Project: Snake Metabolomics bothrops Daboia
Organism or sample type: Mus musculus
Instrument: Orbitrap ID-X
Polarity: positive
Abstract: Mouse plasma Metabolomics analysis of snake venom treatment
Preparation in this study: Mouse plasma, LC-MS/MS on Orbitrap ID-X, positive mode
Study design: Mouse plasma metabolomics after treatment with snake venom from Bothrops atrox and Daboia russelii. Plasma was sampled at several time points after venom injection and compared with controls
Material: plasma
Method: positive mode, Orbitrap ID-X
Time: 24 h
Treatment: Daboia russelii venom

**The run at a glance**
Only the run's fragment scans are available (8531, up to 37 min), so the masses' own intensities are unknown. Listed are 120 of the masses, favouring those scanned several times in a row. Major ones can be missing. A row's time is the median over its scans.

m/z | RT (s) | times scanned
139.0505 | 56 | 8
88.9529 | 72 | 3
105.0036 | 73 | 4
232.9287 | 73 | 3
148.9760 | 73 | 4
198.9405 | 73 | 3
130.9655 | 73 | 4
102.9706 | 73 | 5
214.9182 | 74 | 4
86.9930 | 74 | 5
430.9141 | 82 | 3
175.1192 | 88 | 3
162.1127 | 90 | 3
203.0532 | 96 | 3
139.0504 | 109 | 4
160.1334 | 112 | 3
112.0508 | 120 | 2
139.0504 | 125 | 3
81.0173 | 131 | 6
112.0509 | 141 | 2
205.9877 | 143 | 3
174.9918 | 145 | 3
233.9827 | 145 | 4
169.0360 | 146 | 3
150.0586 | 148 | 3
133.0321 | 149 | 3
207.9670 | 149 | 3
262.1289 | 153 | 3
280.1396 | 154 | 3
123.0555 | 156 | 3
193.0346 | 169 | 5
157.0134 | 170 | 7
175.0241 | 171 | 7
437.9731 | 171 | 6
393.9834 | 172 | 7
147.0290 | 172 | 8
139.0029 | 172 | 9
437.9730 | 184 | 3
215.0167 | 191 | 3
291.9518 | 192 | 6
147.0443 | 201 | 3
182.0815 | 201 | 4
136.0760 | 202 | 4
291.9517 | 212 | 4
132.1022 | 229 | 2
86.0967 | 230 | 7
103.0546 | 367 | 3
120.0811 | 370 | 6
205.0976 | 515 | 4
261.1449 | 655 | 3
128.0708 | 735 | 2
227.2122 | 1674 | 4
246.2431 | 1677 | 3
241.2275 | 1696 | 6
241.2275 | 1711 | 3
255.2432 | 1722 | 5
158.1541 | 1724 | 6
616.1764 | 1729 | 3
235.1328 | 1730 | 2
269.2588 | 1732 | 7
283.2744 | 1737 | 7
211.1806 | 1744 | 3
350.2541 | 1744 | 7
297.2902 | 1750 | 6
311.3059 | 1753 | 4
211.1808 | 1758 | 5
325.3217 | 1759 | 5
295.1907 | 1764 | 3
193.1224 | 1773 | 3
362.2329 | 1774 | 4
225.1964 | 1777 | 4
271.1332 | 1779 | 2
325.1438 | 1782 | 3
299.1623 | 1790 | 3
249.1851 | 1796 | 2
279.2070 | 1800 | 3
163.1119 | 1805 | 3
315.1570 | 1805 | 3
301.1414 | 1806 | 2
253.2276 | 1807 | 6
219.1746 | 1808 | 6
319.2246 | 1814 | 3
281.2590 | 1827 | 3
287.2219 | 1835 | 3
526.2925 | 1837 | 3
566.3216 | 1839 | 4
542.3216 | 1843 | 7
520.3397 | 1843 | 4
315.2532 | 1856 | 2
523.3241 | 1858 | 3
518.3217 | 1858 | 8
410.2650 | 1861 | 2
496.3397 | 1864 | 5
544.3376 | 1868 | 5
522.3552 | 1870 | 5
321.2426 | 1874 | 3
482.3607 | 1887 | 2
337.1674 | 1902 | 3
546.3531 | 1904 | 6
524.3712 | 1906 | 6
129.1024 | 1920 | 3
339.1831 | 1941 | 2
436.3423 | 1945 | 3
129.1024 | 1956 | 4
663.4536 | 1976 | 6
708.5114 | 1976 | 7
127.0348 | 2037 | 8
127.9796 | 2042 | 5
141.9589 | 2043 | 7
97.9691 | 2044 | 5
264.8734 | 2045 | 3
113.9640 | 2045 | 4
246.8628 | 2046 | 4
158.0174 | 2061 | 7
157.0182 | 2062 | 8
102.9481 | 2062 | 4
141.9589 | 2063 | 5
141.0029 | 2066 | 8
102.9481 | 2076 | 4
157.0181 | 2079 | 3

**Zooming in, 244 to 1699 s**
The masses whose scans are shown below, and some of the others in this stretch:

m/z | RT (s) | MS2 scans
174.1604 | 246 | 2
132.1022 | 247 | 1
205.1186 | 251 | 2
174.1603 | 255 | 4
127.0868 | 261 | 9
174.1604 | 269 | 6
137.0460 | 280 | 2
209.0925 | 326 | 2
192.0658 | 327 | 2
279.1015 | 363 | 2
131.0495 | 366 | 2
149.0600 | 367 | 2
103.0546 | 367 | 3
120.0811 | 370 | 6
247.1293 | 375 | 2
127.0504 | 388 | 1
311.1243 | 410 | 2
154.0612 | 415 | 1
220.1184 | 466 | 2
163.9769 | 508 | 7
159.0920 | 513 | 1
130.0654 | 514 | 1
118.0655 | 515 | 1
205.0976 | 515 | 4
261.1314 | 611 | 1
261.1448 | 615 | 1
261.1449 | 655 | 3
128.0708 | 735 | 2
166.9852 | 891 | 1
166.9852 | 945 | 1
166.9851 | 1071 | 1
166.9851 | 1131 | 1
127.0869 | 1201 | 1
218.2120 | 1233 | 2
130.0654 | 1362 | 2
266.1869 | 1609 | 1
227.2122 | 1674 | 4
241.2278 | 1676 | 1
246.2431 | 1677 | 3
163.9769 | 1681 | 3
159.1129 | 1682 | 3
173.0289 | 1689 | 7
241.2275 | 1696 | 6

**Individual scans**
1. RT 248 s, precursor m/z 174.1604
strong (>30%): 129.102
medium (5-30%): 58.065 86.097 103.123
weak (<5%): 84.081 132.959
The ion is C8H20N3O+.
Peak assignments: 58.065 C3H8N+; 84.081 C5H10N+ loss of C3H10N2O; 86.097 C5H12N+ loss of C3H8N2O; 103.123 C5H15N2+ loss of C3H5NO; 129.102 C6H13N2O+ loss of C2H7N

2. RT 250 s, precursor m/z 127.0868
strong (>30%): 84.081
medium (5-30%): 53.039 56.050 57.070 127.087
The ion is C6H11N2O+. Possibly formed in the source.
Peak assignments: 53.039 C4H5+ loss of C2H6N2O; 56.050 C3H6N+ loss of C3H5NO; 57.070 C4H9+ loss of C2H2N2O; 84.081 C5H10N+ loss of HNCO; 127.087 precursor

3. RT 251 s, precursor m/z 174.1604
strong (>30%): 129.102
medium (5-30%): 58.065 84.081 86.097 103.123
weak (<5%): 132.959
The ion is C8H20N3O+.
Peak assignments: 58.065 C3H8N+; 84.081 C5H10N+ loss of C3H10N2O; 86.097 C5H12N+ loss of C3H8N2O; 103.123 C5H15N2+ loss of C3H5NO; 129.102 C6H13N2O+ loss of C2H7N

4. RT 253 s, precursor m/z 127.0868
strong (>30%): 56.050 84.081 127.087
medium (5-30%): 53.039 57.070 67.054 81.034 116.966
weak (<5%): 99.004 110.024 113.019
The ion is C6H11N2O+. Possibly formed in the source.
Peak assignments: 53.039 C4H5+ loss of C2H6N2O; 56.050 C3H6N+ loss of C3H5NO; 57.070 C4H9+ loss of C2H2N2O; 67.054 C5H7+ loss of CH4N2O; 81.034 C5H5O+ loss of CH6N2; 84.081 C5H10N+ loss of HNCO; 127.087 precursor

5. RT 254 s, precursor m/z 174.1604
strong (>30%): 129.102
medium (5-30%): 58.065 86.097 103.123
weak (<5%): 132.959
The ion is C8H20N3O+.
Peak assignments: 58.065 C3H8N+; 86.097 C5H12N+ loss of C3H8N2O; 103.123 C5H15N2+ loss of C3H5NO; 129.102 C6H13N2O+ loss of C2H7N

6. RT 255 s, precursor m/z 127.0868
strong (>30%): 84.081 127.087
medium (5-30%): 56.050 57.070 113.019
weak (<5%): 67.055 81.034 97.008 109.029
The ion is C6H11N2O+. Possibly formed in the source.
Peak assignments: 56.050 C3H6N+ loss of C3H5NO; 57.070 C4H9+ loss of C2H2N2O; 67.055 C5H7+ loss of CH4N2O; 81.034 C5H5O+ loss of CH6N2; 84.081 C5H10N+ loss of HNCO; 127.087 precursor

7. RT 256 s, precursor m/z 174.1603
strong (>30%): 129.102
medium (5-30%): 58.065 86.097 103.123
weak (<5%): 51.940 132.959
The ion is C8H20N3O+.
Peak assignments: 58.065 C3H8N+; 86.097 C5H12N+ loss of C3H8N2O; 103.123 C5H15N2+ loss of C3H5NO; 129.102 C6H13N2O+ loss of C2H7N

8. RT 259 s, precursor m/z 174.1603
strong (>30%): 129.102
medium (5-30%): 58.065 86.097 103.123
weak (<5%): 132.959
The ion is C8H20N3O+.
Peak assignments: 58.065 C3H8N+; 86.097 C5H12N+ loss of C3H8N2O; 103.123 C5H15N2+ loss of C3H5NO; 129.102 C6H13N2O+ loss of C2H7N

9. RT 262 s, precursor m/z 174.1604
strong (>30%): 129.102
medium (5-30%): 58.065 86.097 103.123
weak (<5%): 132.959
The ion is C8H20N3O+.
Peak assignments: 58.065 C3H8N+; 86.097 C5H12N+ loss of C3H8N2O; 103.123 C5H15N2+ loss of C3H5NO; 129.102 C6H13N2O+ loss of C2H7N

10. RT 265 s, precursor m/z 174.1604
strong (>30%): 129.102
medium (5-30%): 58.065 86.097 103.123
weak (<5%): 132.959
The ion is C8H20N3O+.
Peak assignments: 58.065 C3H8N+; 86.097 C5H12N+ loss of C3H8N2O; 103.123 C5H15N2+ loss of C3H5NO; 129.102 C6H13N2O+ loss of C2H7N

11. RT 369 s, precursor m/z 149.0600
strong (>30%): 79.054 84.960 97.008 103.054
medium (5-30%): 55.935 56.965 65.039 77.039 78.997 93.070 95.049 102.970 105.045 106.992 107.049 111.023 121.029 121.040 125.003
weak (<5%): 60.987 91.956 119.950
Ion C9H9O2+, likely [M+H]+ of C9H8O2; structure open.
Peak assignments: 65.039 C5H5+ loss of C4H4O2; 77.039 C6H5+ loss of C3H4O2; 79.054 C6H7+ loss of C3H2O2; 93.070 C7H9+ loss of C2O2; 95.049 C6H7O+ loss of C3H2O; 103.054 C8H7+ loss of CH2O2; 107.049 C7H7O+ loss of C2H2O; 121.029 C7H5O2+ loss of C2H4

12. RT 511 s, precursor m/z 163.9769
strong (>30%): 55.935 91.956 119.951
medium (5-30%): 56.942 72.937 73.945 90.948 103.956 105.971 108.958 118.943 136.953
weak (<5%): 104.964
Likely inorganic or metal-containing ion.

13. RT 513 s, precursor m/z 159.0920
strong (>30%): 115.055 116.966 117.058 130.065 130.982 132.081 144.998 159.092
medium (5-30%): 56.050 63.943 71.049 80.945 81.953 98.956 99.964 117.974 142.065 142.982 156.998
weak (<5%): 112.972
Tentative composition C10H11N2+.

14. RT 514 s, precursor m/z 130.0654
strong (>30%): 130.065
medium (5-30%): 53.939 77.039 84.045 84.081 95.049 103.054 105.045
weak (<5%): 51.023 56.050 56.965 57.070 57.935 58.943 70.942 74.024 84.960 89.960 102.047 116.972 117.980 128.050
The ion is C9H8N+. Possibly formed in the source.

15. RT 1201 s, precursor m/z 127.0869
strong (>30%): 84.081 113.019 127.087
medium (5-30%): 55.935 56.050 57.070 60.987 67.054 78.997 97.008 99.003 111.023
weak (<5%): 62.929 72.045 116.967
Ion C6H11N2O+, likely [M+H]+ of C6H10N2O; structure open.
Peak assignments: 56.050 C3H6N+ loss of C3H5NO; 57.070 C4H9+ loss of C2H2N2O; 67.054 C5H7+ loss of CH4N2O; 72.045 C3H6NO+ loss of C3H5N; 84.081 C5H10N+ loss of HNCO; 127.087 precursor
Structure candidates for C6H10N2O [M+H]+, most likely first: C=CC1NC(=O)NC1C (in silico) (0.14); 4-ethyl-5,6-dihydro-1H-pyrimidin-2-one, CCC1=NC(=O)NCC1 (0.11); 5-ethyl-3,4-dihydro-1H-pyrimidin-2-one, CCC1=CNC(=O)NC1 (0.06); 5,6-dimethyl-3,4-dihydro-1H-pyrimidin-2-one, CC1=C(C)NC(=O)NC1 (0.04); 3,3a,4,5,6,6a-hexahydro-1H-cyclopenta[d]imidazol-2-one, O=C1NC2CCCC2N1 (0.03); not listed (0.62)

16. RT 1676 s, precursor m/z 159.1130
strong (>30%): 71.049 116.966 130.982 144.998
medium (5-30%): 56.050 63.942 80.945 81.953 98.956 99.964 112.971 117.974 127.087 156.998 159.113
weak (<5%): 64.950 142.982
Losses from the precursor: CH4O to 127.087.

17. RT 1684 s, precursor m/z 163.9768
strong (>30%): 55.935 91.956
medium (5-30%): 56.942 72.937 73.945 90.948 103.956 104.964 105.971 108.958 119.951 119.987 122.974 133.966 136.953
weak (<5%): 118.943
Likely inorganic or metal-containing ion.

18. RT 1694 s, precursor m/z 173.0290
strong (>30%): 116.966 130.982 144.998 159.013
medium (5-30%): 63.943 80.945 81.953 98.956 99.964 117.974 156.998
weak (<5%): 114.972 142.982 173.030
Likely inorganic or metal-containing ion.

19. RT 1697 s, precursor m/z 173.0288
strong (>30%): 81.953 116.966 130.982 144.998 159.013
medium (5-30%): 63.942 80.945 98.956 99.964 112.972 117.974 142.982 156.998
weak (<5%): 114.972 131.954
Likely inorganic or metal-containing ion.

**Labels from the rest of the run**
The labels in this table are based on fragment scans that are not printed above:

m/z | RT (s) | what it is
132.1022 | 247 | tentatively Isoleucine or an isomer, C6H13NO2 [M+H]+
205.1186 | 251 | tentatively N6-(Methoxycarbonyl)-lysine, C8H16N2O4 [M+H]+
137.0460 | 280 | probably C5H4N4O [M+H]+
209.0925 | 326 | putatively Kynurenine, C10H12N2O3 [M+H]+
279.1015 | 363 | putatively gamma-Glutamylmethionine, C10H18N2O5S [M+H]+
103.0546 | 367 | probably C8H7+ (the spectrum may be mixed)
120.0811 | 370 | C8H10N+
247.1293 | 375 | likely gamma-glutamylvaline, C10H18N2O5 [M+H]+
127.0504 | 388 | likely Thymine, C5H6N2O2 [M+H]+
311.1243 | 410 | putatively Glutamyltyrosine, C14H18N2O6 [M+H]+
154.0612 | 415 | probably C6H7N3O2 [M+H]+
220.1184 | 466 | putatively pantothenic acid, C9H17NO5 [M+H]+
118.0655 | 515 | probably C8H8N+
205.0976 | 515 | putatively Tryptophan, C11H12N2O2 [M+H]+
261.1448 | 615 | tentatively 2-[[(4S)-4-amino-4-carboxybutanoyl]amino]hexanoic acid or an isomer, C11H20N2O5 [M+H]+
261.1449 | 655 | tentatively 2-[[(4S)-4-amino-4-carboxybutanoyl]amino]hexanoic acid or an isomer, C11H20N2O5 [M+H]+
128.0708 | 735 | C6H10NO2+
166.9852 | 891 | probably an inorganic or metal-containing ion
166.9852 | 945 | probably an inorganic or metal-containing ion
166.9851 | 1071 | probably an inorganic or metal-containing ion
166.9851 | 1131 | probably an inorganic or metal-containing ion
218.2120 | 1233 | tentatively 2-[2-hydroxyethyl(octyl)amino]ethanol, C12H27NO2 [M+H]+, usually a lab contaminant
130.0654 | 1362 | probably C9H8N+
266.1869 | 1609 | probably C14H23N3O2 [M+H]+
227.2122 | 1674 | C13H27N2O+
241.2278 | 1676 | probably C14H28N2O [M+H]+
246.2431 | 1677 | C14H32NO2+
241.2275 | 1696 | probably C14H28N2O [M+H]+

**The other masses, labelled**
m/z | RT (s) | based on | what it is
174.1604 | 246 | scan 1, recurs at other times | C8H20N3O+ (perhaps background, or a peak's tail)
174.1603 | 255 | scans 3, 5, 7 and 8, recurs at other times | C8H20N3O+ (perhaps background, or a peak's tail)
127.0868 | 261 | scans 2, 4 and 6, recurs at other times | C6H11N2O+ (perhaps background, or a peak's tail)
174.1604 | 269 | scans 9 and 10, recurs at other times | C8H20N3O+ (perhaps background, or a peak's tail)
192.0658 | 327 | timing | probably [M+H-NH3]+ of the molecule that gives 209.0925 (putatively Kynurenine)
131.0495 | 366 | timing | probably [M+H-H2O]+ of the molecule that gives 149.0600 (C9H8O2)
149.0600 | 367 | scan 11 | probably C9H8O2 [M+H]+
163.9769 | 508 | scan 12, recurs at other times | probably an inorganic or metal-containing ion (perhaps background, or a peak's tail)
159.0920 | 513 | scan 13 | tentatively C10H11N2+
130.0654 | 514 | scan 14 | probably C9H8N+
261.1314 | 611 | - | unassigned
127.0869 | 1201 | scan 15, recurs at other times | probably C6H10N2O [M+H]+ (perhaps background, or a peak's tail)
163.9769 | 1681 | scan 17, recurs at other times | probably an inorganic or metal-containing ion (perhaps background, or a peak's tail)
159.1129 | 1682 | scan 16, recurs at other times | unassigned (perhaps background, or a peak's tail)
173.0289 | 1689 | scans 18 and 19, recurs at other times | probably an inorganic or metal-containing ion (perhaps background, or a peak's tail)

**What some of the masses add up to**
- At 326 s, 2 masses probably come from one molecule, putatively Kynurenine (C10H12N2O3): 209.0925 [M+H]+ and 192.0658 [M+H-NH3]+.
- At 367 s, 2 masses probably come from one molecule, C9H8O2: 149.0600 [M+H]+ and 131.0495 [M+H-H2O]+.